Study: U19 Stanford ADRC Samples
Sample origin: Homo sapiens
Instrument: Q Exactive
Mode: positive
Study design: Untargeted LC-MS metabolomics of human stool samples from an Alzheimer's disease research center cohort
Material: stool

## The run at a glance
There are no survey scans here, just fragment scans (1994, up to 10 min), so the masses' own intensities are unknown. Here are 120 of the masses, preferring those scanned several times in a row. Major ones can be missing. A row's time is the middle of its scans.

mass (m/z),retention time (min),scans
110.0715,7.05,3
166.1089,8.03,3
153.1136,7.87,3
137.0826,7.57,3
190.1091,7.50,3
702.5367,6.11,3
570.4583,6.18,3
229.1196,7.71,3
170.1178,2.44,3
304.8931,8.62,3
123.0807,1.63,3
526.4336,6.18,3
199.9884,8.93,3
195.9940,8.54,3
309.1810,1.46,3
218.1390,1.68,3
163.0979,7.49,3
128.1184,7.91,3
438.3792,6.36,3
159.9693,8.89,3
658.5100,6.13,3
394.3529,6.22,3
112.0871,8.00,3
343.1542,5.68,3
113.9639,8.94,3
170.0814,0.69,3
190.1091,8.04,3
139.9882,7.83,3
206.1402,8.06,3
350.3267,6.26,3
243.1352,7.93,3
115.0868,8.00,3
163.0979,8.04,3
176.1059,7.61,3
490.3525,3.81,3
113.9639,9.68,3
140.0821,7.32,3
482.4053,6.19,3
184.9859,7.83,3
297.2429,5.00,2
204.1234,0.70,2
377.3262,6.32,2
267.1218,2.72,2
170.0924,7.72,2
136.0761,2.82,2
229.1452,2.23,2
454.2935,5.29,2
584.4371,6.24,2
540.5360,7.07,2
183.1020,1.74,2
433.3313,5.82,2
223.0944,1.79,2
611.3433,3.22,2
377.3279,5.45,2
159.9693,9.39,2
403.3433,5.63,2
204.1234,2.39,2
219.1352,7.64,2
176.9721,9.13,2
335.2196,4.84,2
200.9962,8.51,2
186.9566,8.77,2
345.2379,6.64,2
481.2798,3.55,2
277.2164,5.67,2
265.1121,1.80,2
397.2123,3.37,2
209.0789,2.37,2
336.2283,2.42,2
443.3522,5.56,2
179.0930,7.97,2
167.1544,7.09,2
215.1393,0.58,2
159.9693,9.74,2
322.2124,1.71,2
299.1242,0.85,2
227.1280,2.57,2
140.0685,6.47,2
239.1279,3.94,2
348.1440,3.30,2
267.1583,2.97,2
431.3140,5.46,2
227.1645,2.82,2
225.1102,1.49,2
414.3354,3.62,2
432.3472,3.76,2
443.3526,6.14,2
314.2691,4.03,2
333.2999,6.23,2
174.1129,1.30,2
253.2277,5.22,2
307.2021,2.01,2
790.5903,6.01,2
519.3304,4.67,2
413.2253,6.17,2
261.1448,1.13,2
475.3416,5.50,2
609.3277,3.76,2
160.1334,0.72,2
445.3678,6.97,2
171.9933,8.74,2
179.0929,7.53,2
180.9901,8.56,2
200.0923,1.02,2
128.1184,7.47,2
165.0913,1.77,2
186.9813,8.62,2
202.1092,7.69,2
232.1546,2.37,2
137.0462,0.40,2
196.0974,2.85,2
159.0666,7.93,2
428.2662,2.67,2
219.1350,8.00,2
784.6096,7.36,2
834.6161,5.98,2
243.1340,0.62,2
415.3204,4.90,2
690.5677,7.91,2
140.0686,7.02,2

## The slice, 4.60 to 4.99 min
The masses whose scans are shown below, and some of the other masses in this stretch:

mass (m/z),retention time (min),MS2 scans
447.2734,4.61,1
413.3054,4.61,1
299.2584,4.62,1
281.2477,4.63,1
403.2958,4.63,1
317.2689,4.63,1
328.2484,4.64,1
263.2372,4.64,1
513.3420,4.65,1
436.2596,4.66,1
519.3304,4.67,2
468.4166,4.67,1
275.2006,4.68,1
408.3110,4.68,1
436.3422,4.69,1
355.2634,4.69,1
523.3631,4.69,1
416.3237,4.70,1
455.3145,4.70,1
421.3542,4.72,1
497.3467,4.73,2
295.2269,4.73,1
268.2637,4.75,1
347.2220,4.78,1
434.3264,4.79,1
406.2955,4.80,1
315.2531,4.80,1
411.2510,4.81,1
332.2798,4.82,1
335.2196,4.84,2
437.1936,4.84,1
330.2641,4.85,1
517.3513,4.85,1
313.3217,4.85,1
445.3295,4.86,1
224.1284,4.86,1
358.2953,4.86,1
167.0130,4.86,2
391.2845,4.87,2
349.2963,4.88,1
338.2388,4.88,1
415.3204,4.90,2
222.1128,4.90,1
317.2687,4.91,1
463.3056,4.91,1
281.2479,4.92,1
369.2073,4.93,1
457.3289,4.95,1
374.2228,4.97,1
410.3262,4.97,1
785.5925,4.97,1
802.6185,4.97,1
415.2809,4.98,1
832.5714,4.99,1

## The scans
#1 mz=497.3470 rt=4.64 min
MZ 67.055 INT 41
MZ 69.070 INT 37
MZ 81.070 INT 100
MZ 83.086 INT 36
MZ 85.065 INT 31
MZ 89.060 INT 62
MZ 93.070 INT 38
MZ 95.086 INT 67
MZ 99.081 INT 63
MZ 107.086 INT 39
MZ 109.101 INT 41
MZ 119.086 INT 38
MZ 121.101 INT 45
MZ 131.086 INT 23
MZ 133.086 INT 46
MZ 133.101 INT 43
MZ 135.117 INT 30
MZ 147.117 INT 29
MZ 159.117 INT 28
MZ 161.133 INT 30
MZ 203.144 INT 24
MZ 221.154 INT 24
Ion C28H49O7+; neutral C28H48O7, RDBE 5; structure open.
Peak assignments:
  67.055: C5H7+
  69.070: C5H9+
  81.070: C6H9+
  83.086: C6H11+
  85.065: C5H9O+
  93.070: C7H9+
  95.086: C7H11+
  99.081: C6H11O+
  107.086: C8H11+
  109.101: C8H13+
  119.086: C9H11+
  121.101: C9H13+
  131.086: C10H11+
  133.101: C10H13+
  135.117: C10H15+
  147.117: C11H15+
  159.117: C12H15+
  161.133: C12H17+
  203.144: C14H19O+
  221.154: C14H21O2+

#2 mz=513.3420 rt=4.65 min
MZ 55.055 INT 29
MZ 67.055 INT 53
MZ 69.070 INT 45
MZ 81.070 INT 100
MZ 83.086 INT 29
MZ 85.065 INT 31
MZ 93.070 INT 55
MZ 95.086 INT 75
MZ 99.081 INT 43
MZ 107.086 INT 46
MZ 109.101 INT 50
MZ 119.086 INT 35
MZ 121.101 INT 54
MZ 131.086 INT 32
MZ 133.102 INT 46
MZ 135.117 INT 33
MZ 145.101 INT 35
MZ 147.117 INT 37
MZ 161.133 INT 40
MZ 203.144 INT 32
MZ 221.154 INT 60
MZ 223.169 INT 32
Formula C28H48O8 ([M+H]+), rings plus double bonds: 5. No structure assigned.
Peak assignments:
  55.055: C4H7+
  67.055: C5H7+
  69.070: C5H9+
  81.070: C6H9+
  83.086: C6H11+
  85.065: C5H9O+
  93.070: C7H9+
  95.086: C7H11+
  99.081: C6H11O+
  107.086: C8H11+
  109.101: C8H13+
  119.086: C9H11+
  121.101: C9H13+
  131.086: C10H11+
  133.102: C10H13+
  135.117: C10H15+
  145.101: C11H13+
  147.117: C11H15+
  161.133: C12H17+
  203.144: C14H19O+
  221.154: C14H21O2+
  223.169: C14H23O2+

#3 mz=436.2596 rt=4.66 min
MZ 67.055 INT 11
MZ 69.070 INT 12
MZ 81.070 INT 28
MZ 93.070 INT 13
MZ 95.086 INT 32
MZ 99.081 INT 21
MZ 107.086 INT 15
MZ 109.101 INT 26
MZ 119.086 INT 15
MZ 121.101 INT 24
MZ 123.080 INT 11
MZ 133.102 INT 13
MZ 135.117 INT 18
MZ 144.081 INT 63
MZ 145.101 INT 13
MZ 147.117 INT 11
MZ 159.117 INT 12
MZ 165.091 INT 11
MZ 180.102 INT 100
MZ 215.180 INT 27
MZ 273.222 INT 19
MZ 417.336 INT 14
Formula candidates: C26H34N3O3+, score 0.77. The first would be C26H33N3O3 as [M+H]+. Assuming C26H34N3O3+: fragments: 273.222 C19H29O+, 215.180 C16H23+, 180.102 C10H14NO2+, 165.091 C10H13O2+, 159.117 C12H15+, 147.117 C11H15+, 145.101 C11H13+, 144.081 C10H10N+, 135.117 C10H15+, 133.102 C10H13+, 121.101 C9H13+, 119.086 C9H11+, 109.101 C8H13+, 107.086 C8H11+, 99.081 C6H11O+, 95.086 C7H11+, 93.070 C7H9+, 81.070 C6H9+, 69.070 C5H9+, 67.055 C5H7+.

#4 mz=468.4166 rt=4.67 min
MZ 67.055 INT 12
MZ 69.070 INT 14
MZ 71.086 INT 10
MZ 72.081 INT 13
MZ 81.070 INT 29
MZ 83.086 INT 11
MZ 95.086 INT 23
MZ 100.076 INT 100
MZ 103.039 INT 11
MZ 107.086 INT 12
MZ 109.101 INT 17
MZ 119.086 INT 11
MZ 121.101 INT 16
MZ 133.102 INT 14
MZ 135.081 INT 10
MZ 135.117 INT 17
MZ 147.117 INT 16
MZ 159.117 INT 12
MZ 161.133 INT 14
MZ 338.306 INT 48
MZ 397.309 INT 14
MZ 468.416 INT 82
Formula candidates: C27H54N3O3+, score 0.54. The first would be C27H53N3O3 as [M+H]+. Assuming C27H54N3O3+: assigned ions: 338.306 C21H40NO2+, 161.133 C12H17+, 159.117 C12H15+, 147.117 C11H15+, 135.117 C10H15+, 135.081 C9H11O+, 133.102 C10H13+, 121.101 C9H13+, 119.086 C9H11+, 109.101 C8H13+, 107.086 C8H11+, 103.039 C4H7O3+, 100.076 C5H10NO+, 95.086 C7H11+, 83.086 C6H11+, 81.070 C6H9+, 72.081 C4H10N+, 71.086 C5H11+, 69.070 C5H9+, 67.055 C5H7+.

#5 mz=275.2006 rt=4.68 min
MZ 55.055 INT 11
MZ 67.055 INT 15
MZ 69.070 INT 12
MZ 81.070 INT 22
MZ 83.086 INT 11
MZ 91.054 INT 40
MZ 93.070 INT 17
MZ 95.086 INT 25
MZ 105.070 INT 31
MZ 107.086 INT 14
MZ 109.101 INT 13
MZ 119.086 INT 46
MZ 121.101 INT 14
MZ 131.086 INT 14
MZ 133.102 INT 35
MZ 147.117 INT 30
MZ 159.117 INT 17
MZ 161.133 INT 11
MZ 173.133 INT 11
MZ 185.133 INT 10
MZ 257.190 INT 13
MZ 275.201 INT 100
Composition C18H27O2+; not identified further. Likely class: Fatty Acyls.
Peak assignments:
  55.055: C4H7+
  67.055: C5H7+
  69.070: C5H9+
  81.070: C6H9+
  83.086: C6H11+
  91.054: C7H7+
  93.070: C7H9+
  95.086: C7H11+
  105.070: C8H9+
  107.086: C8H11+
  109.101: C8H13+
  119.086: C9H11+
  121.101: C9H13+
  131.086: C10H11+
  133.102: C10H13+
  147.117: C11H15+
  159.117: C12H15+
  161.133: C12H17+
  173.133: C13H17+
  185.133: C14H17+
  257.190: C18H25O+
  275.201: C18H27O2+ (precursor)

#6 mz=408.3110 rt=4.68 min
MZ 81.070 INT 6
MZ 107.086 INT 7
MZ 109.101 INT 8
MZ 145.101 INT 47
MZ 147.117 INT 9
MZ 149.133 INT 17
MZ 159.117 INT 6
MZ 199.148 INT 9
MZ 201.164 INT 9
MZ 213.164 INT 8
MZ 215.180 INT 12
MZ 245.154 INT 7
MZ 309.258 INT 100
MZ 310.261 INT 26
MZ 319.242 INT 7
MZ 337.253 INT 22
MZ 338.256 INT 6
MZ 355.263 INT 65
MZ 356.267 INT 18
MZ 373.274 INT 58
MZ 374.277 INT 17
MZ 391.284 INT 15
Tentative: 12-Ketolithocholic acid (C24H38O4, [M+NH4]+), CC(CCC(=O)O)C1CCC2C3CCC4CC(O)CCC4(C)C3CC(=O)C12C, or a close isomer.
Peak assignments:
  81.070: C6H9+
  107.086: C8H11+
  109.101: C8H13+
  145.101: C11H13+
  147.117: C11H15+
  149.133: C11H17+
  159.117: C12H15+
  199.148: C15H19+
  201.164: C15H21+
  213.164: C16H21+
  215.180: C16H23+
  309.258: C23H33+
  337.253: C24H33O+
  355.263: C24H35O2+
  373.274: C24H37O3+
  391.284: C24H39O4+

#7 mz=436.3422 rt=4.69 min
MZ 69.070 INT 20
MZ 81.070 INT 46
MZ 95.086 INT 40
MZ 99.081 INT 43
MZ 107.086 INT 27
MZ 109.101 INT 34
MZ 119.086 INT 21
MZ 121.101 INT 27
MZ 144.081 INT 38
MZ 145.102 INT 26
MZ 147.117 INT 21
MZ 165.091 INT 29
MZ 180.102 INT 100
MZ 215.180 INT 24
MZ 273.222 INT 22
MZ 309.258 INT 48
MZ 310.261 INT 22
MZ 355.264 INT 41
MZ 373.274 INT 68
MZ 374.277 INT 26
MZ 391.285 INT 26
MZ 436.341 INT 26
Composition C26H46NO4+; not identified further.
Peak assignments:
  69.070: C5H9+
  81.070: C6H9+
  95.086: C7H11+
  99.081: C6H11O+
  107.086: C8H11+
  109.101: C8H13+
  119.086: C9H11+
  121.101: C9H13+
  145.102: C11H13+
  147.117: C11H15+
  165.091: C10H13O2+
  180.102: C10H14NO2+
  215.180: C16H23+
  273.222: C19H29O+
  309.258: C23H33+
  355.264: C24H35O2+
  373.274: C24H37O3+
  391.285: C24H39O4+
  436.341: C26H46NO4+ (precursor)

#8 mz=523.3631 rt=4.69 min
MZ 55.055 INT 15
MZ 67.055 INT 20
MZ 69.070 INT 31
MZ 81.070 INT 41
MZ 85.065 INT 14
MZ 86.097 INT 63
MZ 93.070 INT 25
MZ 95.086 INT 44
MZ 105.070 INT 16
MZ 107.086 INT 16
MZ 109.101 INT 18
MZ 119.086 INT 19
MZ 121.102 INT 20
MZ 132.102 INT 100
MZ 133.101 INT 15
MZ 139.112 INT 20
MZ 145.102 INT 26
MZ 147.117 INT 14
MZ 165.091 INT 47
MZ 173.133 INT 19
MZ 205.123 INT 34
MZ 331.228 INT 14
By mass alone: 173.133 C13H17+, 147.117 C11H15+, 145.102 C11H13+, 139.112 C9H15O+, 133.101 C10H13+, 132.102 C6H14NO2+, 121.102 C9H13+, 119.086 C9H11+, 109.101 C8H13+, 107.086 C8H11+, 105.070 C8H9+, 95.086 C7H11+, 93.070 C7H9+, 86.097 C5H12N+, 85.065 C5H9O+, 81.070 C6H9+, 69.070 C5H9+, 67.055 C5H7+, 55.055 C4H7+.

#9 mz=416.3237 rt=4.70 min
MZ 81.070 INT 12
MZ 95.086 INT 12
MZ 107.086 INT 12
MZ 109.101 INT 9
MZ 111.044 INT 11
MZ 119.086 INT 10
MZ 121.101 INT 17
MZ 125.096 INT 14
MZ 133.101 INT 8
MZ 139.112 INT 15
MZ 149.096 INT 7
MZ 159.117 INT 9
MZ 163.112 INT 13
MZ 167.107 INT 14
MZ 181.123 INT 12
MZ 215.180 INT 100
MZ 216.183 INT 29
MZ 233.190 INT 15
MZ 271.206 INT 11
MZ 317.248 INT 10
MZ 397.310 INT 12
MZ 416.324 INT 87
By mass alone: 163.112 C11H15O+, 159.117 C12H15+, 149.096 C10H13O+, 139.112 C9H15O+, 133.101 C10H13+, 125.096 C8H13O+, 121.101 C9H13+, 119.086 C9H11+, 111.044 C6H7O2+, 109.101 C8H13+, 107.086 C8H11+, 95.086 C7H11+, 81.070 C6H9+.

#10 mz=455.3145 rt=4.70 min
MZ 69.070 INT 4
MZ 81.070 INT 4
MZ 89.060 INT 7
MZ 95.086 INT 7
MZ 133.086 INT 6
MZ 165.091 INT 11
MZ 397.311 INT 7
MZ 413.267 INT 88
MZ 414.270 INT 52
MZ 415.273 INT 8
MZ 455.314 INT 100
By mass alone: 133.086 C6H13O3+, 95.086 C7H11+, 89.060 C4H9O2+.

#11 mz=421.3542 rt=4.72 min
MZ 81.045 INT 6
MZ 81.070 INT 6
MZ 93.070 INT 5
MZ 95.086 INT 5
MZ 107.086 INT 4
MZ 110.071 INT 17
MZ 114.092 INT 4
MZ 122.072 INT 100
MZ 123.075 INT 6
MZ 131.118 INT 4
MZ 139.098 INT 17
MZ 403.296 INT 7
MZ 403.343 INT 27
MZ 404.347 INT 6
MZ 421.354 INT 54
Tentative composition C24H45N4O2+.
Peak assignments:
  81.045: C4H5N2+
  81.070: C6H9+
  93.070: C7H9+
  95.086: C7H11+
  107.086: C8H11+
  110.071: C5H8N3+
  114.092: C6H12NO+
  122.072: C6H8N3+
  131.118: C6H15N2O+
  139.098: C6H11N4+
  403.343: C24H43N4O+
  421.354: C24H45N4O2+ (precursor)

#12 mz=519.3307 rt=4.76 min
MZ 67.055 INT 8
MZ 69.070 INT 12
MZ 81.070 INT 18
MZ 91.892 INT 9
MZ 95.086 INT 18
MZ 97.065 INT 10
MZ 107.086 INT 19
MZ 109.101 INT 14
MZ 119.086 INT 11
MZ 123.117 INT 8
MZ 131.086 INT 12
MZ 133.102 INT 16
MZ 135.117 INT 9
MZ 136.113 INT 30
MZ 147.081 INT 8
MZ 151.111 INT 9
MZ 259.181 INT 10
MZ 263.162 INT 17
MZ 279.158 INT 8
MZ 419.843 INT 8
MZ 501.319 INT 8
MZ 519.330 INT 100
By mass alone: 136.113 C9H14N+, 135.117 C10H15+, 133.102 C10H13+, 131.086 C10H11+, 123.117 C9H15+, 119.086 C9H11+, 109.101 C8H13+, 107.086 C8H11+, 97.065 C6H9O+, 95.086 C7H11+, 81.070 C6H9+, 69.070 C5H9+, 67.055 C5H7+.

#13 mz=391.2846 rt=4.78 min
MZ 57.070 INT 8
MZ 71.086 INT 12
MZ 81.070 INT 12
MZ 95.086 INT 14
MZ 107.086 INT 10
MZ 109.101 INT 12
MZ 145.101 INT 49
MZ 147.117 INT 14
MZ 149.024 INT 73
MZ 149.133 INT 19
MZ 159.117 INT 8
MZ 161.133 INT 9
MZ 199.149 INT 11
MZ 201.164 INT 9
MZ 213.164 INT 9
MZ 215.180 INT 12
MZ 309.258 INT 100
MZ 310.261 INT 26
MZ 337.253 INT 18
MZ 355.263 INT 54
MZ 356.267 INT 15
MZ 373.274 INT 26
Level 2: 12-Ketolithocholic acid | C24H38O4 | [M+H]+ | CC(CCC(=O)O)C1CCC2C3CCC4CC(O)CCC4(C)C3CC(=O)C12C.
Peak assignments:
  81.070: C6H9+
  95.086: C7H11+
  107.086: C8H11+
  109.101: C8H13+
  145.101: C11H13+
  147.117: C11H15+
  149.133: C11H17+
  159.117: C12H15+
  161.133: C12H17+
  199.149: C15H19+
  201.164: C15H21+
  213.164: C16H21+
  215.180: C16H23+
  309.258: C23H33+
  337.253: C24H33O+
  355.263: C24H35O2+
  373.274: C24H37O3+

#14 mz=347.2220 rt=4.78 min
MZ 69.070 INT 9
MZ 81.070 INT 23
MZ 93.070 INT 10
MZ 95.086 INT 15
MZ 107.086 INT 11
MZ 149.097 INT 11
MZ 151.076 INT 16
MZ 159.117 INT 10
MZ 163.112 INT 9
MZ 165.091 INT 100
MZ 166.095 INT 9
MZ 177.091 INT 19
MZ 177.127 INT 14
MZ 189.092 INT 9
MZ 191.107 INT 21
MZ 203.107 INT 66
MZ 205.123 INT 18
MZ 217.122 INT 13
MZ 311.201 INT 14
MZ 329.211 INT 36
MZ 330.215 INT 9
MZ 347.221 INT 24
Composition C21H31O4+; not identified further.
Peak assignments:
  69.070: C5H9+
  81.070: C6H9+
  93.070: C7H9+
  95.086: C7H11+
  107.086: C8H11+
  149.097: C10H13O+
  151.076: C9H11O2+
  159.117: C12H15+
  163.112: C11H15O+
  165.091: C10H13O2+
  177.091: C11H13O2+
  177.127: C12H17O+
  189.092: C12H13O2+
  191.107: C12H15O2+
  203.107: C13H15O2+
  205.123: C13H17O2+
  217.122: C14H17O2+
  311.201: C21H27O2+
  329.211: C21H29O3+
  347.221: C21H31O4+ (precursor)

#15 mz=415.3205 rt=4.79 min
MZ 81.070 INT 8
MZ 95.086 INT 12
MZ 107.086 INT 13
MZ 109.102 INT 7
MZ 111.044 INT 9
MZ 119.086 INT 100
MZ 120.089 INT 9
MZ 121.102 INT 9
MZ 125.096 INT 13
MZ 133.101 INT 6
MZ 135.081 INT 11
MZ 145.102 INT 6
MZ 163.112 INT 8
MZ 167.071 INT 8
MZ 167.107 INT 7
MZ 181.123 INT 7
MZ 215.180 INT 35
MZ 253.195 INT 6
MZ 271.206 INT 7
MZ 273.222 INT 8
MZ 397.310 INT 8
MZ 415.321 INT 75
Composition C27H43O3+; not identified further.
Peak assignments:
  81.070: C6H9+
  95.086: C7H11+
  107.086: C8H11+
  109.102: C8H13+
  111.044: C6H7O2+
  119.086: C9H11+
  121.102: C9H13+
  125.096: C8H13O+
  133.101: C10H13+
  135.081: C9H11O+
  145.102: C11H13+
  163.112: C11H15O+
  167.071: C9H11O3+
  167.107: C10H15O2+
  181.123: C11H17O2+
  215.180: C16H23+
  253.195: C19H25+
  271.206: C19H27O+
  273.222: C19H29O+
  397.310: C27H41O2+
  415.321: C27H43O3+ (precursor)

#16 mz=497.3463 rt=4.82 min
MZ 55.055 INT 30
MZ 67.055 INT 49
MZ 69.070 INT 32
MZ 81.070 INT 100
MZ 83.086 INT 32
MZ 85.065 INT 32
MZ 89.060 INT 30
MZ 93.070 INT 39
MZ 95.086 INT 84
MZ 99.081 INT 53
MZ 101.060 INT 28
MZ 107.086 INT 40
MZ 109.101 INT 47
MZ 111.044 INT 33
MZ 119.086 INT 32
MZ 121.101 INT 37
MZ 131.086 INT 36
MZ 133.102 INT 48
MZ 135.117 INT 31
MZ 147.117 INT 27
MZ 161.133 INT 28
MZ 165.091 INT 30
Tentative composition C28H49O7+. Another ion of the same compound would help confirm this.
Peak assignments:
  55.055: C4H7+
  67.055: C5H7+
  69.070: C5H9+
  81.070: C6H9+
  83.086: C6H11+
  85.065: C5H9O+
  93.070: C7H9+
  95.086: C7H11+
  99.081: C6H11O+
  101.060: C5H9O2+
  107.086: C8H11+
  109.101: C8H13+
  111.044: C6H7O2+
  119.086: C9H11+
  121.101: C9H13+
  131.086: C10H11+
  133.102: C10H13+
  135.117: C10H15+
  147.117: C11H15+
  161.133: C12H17+
  165.091: C10H13O2+

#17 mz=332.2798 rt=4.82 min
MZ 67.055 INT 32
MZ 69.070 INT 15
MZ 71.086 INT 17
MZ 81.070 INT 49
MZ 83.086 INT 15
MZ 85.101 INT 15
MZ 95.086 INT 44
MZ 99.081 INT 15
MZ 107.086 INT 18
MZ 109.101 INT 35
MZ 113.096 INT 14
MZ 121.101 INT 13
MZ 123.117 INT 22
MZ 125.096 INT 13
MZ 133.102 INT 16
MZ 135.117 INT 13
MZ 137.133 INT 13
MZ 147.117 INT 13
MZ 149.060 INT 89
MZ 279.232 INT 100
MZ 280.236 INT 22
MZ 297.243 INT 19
Ion C18H38NO4+, likely [M+NH4]+ of C18H34O4; structure open.
Peak assignments:
  67.055: C5H7+
  69.070: C5H9+
  71.086: C5H11+
  81.070: C6H9+
  83.086: C6H11+
  85.101: C6H13+
  95.086: C7H11+
  99.081: C6H11O+
  107.086: C8H11+
  109.101: C8H13+
  113.096: C7H13O+
  121.101: C9H13+
  123.117: C9H15+
  125.096: C8H13O+
  133.102: C10H13+
  135.117: C10H15+
  137.133: C10H17+
  147.117: C11H15+
  279.232: C18H31O2+
  297.243: C18H33O3+

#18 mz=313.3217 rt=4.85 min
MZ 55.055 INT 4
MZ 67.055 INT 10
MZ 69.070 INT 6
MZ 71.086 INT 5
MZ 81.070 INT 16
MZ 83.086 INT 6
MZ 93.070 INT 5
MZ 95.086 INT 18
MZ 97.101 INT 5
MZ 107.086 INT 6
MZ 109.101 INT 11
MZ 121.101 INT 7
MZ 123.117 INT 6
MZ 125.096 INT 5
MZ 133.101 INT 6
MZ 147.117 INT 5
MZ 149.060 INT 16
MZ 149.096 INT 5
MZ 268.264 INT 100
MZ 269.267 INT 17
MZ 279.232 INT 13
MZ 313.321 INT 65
Ion C19H41N2O+, likely [M+H]+ of C19H40N2O; structure open. A better scan would help confirm this.
Ranked candidates for C19H40N2O [M+H]+:
  0.17 N-[3-(dimethylamino)propyl]tetradecanamide, CCCCCCCCCCCCCC(=O)NCCCN(C)C
  0.83 not listed
Peak assignments:
  55.055: C4H7+
  67.055: C5H7+
  69.070: C5H9+
  71.086: C5H11+
  81.070: C6H9+
  83.086: C6H11+
  93.070: C7H9+
  95.086: C7H11+
  97.101: C7H13+
  107.086: C8H11+
  109.101: C8H13+
  121.101: C9H13+
  123.117: C9H15+
  125.096: C8H13O+
  133.101: C10H13+
  147.117: C11H15+
  268.264: C17H34NO+
  313.321: C19H41N2O+ (precursor)

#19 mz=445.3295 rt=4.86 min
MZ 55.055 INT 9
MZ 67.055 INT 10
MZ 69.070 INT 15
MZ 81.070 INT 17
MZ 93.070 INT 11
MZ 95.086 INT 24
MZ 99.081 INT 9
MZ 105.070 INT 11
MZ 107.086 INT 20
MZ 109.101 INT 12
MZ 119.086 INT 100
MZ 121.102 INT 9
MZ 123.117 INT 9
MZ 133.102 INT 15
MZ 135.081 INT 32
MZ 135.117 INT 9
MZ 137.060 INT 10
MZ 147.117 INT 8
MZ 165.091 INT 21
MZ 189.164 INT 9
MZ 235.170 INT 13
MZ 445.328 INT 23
Formula candidates: C26H46NaO4+, score 0.16. By mass alone: 147.117 C11H15+, 137.060 C8H9O2+, 135.117 C10H15+, 135.081 C9H11O+, 133.102 C10H13+, 123.117 C9H15+, 121.102 C9H13+, 119.086 C9H11+, 109.101 C8H13+, 107.086 C8H11+, 105.070 C8H9+, 99.081 C6H11O+, 95.086 C7H11+, 93.070 C7H9+, 81.070 C6H9+, 69.070 C5H9+, 67.055 C5H7+, 55.055 C4H7+.

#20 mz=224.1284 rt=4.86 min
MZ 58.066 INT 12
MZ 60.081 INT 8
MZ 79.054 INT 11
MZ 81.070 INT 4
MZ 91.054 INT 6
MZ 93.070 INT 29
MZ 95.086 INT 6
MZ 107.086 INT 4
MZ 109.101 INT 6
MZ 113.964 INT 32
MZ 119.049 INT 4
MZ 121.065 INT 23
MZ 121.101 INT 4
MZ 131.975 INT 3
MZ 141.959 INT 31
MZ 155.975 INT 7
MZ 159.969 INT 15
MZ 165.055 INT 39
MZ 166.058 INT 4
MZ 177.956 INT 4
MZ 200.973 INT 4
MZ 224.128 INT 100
Composition C12H18NO3+; not identified further.
Peak assignments:
  58.066: C3H8N+
  60.081: C3H10N+
  79.054: C6H7+
  81.070: C6H9+
  91.054: C7H7+
  93.070: C7H9+
  95.086: C7H11+
  107.086: C8H11+
  109.101: C8H13+
  119.049: C8H7O+
  121.065: C8H9O+
  121.101: C9H13+
  165.055: C9H9O3+
  224.128: C12H18NO3+ (precursor)

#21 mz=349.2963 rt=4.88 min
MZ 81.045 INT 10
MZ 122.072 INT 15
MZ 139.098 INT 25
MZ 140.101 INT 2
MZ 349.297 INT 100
Best formula C20H36N4O as [M+H]+; not identified further.
Peak assignments:
  81.045: C4H5N2+
  122.072: C6H8N3+
  139.098: C6H11N4+
  349.297: C20H37N4O+ (precursor)

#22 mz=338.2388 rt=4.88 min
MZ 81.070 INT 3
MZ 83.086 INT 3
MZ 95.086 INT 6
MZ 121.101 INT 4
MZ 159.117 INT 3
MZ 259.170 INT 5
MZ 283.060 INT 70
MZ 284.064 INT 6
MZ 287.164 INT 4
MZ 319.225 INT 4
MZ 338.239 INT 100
By mass alone: 121.101 C9H13+, 95.086 C7H11+.

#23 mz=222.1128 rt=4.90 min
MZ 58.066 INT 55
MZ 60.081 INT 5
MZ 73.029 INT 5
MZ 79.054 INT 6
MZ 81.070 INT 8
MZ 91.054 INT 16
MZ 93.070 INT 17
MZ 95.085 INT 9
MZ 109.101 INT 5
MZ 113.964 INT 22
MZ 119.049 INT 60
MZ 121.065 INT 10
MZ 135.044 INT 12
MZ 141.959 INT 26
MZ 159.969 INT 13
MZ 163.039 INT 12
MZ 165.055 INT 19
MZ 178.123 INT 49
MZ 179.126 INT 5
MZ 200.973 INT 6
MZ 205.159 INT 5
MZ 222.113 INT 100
Composition C12H16NO3+; not identified further.
Peak assignments:
  58.066: C3H8N+
  60.081: C3H10N+
  73.029: C3H5O2+
  79.054: C6H7+
  81.070: C6H9+
  91.054: C7H7+
  93.070: C7H9+
  95.085: C7H11+
  109.101: C8H13+
  119.049: C8H7O+
  121.065: C8H9O+
  135.044: C8H7O2+
  163.039: C9H7O3+
  165.055: C9H9O3+
  178.123: C11H16NO+
  222.113: C12H16NO3+ (precursor)

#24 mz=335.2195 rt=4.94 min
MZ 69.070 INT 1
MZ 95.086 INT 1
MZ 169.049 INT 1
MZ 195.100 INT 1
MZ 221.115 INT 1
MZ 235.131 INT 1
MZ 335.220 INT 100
Tentative composition C18H32NaO4+.
Ranked candidates for C18H32O4 [M+Na]+:
  0.12 1,4-dioxacycloicosane-5,20-dione, O=C1CCCCCCCCCCCCCCC(=O)OCCO1
  0.88 not listed
Peak assignments:
  69.070: C5H9+
  95.086: C7H11+
  195.100: C9H16NaO3+
  221.115: C11H18NaO3+
  235.131: C12H20NaO3+
  335.220: C18H32NaO4+ (precursor)

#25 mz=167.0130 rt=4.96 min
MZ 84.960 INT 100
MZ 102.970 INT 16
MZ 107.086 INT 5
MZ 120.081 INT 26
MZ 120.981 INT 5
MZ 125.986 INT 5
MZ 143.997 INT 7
Likely calcium adduct ion: CaC5H7N2O2+.

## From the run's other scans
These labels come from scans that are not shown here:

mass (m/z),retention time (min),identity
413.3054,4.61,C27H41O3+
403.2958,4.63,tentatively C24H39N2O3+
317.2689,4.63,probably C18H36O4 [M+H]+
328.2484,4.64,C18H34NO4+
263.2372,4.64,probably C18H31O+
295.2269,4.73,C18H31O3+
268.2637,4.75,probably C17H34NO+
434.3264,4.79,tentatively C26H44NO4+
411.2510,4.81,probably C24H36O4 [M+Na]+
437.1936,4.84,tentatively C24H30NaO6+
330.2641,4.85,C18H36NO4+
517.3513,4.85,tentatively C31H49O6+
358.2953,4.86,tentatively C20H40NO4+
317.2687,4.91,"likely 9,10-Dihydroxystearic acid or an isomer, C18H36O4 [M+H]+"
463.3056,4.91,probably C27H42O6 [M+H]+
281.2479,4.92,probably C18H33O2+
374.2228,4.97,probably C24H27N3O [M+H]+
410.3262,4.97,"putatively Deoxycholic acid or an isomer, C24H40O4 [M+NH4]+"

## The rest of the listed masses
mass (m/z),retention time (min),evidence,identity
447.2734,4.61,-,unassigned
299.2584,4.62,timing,probably [M+H-H2O]+ of the molecule that gives 317.2689 (C18H36O4)
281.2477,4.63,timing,probably [M+H-2H2O]+ of the molecule that gives 317.2689 (C18H36O4)
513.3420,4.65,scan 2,probably C28H48O8 [M+H]+
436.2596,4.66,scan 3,unassigned
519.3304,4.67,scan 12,unassigned
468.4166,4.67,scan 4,unassigned
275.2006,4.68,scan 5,C18H27O2+
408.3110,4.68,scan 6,"tentatively 12-Ketolithocholic acid or an isomer, C24H38O4 [M+NH4]+"
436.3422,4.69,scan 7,C26H46NO4+
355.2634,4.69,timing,probably [M+H-2H2O]+ of the molecule that gives 408.3110 (tentatively 12-Ketolithocholic acid or an isomer)
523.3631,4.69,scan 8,unassigned
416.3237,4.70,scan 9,unassigned
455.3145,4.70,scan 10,unassigned
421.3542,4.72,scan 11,tentatively C24H45N4O2+
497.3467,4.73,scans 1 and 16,C28H49O7+
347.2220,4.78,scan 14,C21H31O4+
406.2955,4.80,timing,probably [M+NH4]+ of the molecule that gives 411.2510 (C24H36O4)
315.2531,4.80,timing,probably [M+H]+ of the molecule that gives 332.2798 (C18H34O4)
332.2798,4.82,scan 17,probably C18H34O4 [M+NH4]+
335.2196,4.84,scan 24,tentatively C18H32NaO4+
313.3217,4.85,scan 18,probably C19H40N2O [M+H]+
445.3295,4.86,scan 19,unassigned
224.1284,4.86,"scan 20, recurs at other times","C12H18NO3+ (perhaps background, or a peak's tail)"
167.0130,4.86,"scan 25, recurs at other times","probably a calcium adduct ion (perhaps background, or a peak's tail)"
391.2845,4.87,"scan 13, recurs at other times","putatively 12-Ketolithocholic acid, C24H38O4 [M+H]+ (perhaps background, or a peak's tail)"
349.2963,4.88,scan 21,probably C20H36N4O [M+H]+
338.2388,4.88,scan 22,unassigned
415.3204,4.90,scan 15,C27H43O3+
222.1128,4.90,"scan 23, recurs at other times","C12H16NO3+ (perhaps background, or a peak's tail)"
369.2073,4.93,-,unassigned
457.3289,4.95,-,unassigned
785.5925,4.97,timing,probably [2M+H]+ of the molecule that gives 410.3262 (putatively Deoxycholic acid or an isomer)
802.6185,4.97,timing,probably [2M+NH4]+ of the molecule that gives 410.3262 (putatively Deoxycholic acid or an isomer)
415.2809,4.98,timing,probably [M+Na]+ of the molecule that gives 410.3262 (putatively Deoxycholic acid or an isomer)
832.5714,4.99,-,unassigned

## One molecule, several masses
- At 4.63 min, 3 masses probably come from one molecule, C18H36O4: 317.2689 [M+H]+, 299.2584 [M+H-H2O]+ and 281.2477 [M+H-2H2O]+.
- At 4.68 min, 2 masses probably come from one molecule, tentatively 12-Ketolithocholic acid or an isomer (C24H38O4): 408.3110 [M+NH4]+ and 355.2634 [M+H-2H2O]+.
- At 4.81 min, 2 masses probably come from one molecule, C24H36O4: 411.2510 [M+Na]+ and 406.2955 [M+NH4]+.
- At 4.82 min, 2 masses probably come from one molecule, C18H34O4: 332.2798 [M+NH4]+ and 315.2531 [M+H]+.
- At 4.97 min, 4 masses probably come from one molecule, putatively Deoxycholic acid or an isomer (C24H40O4): 410.3262 [M+NH4]+, 415.2809 [M+Na]+, 785.5925 [2M+H]+ and 802.6185 [2M+NH4]+.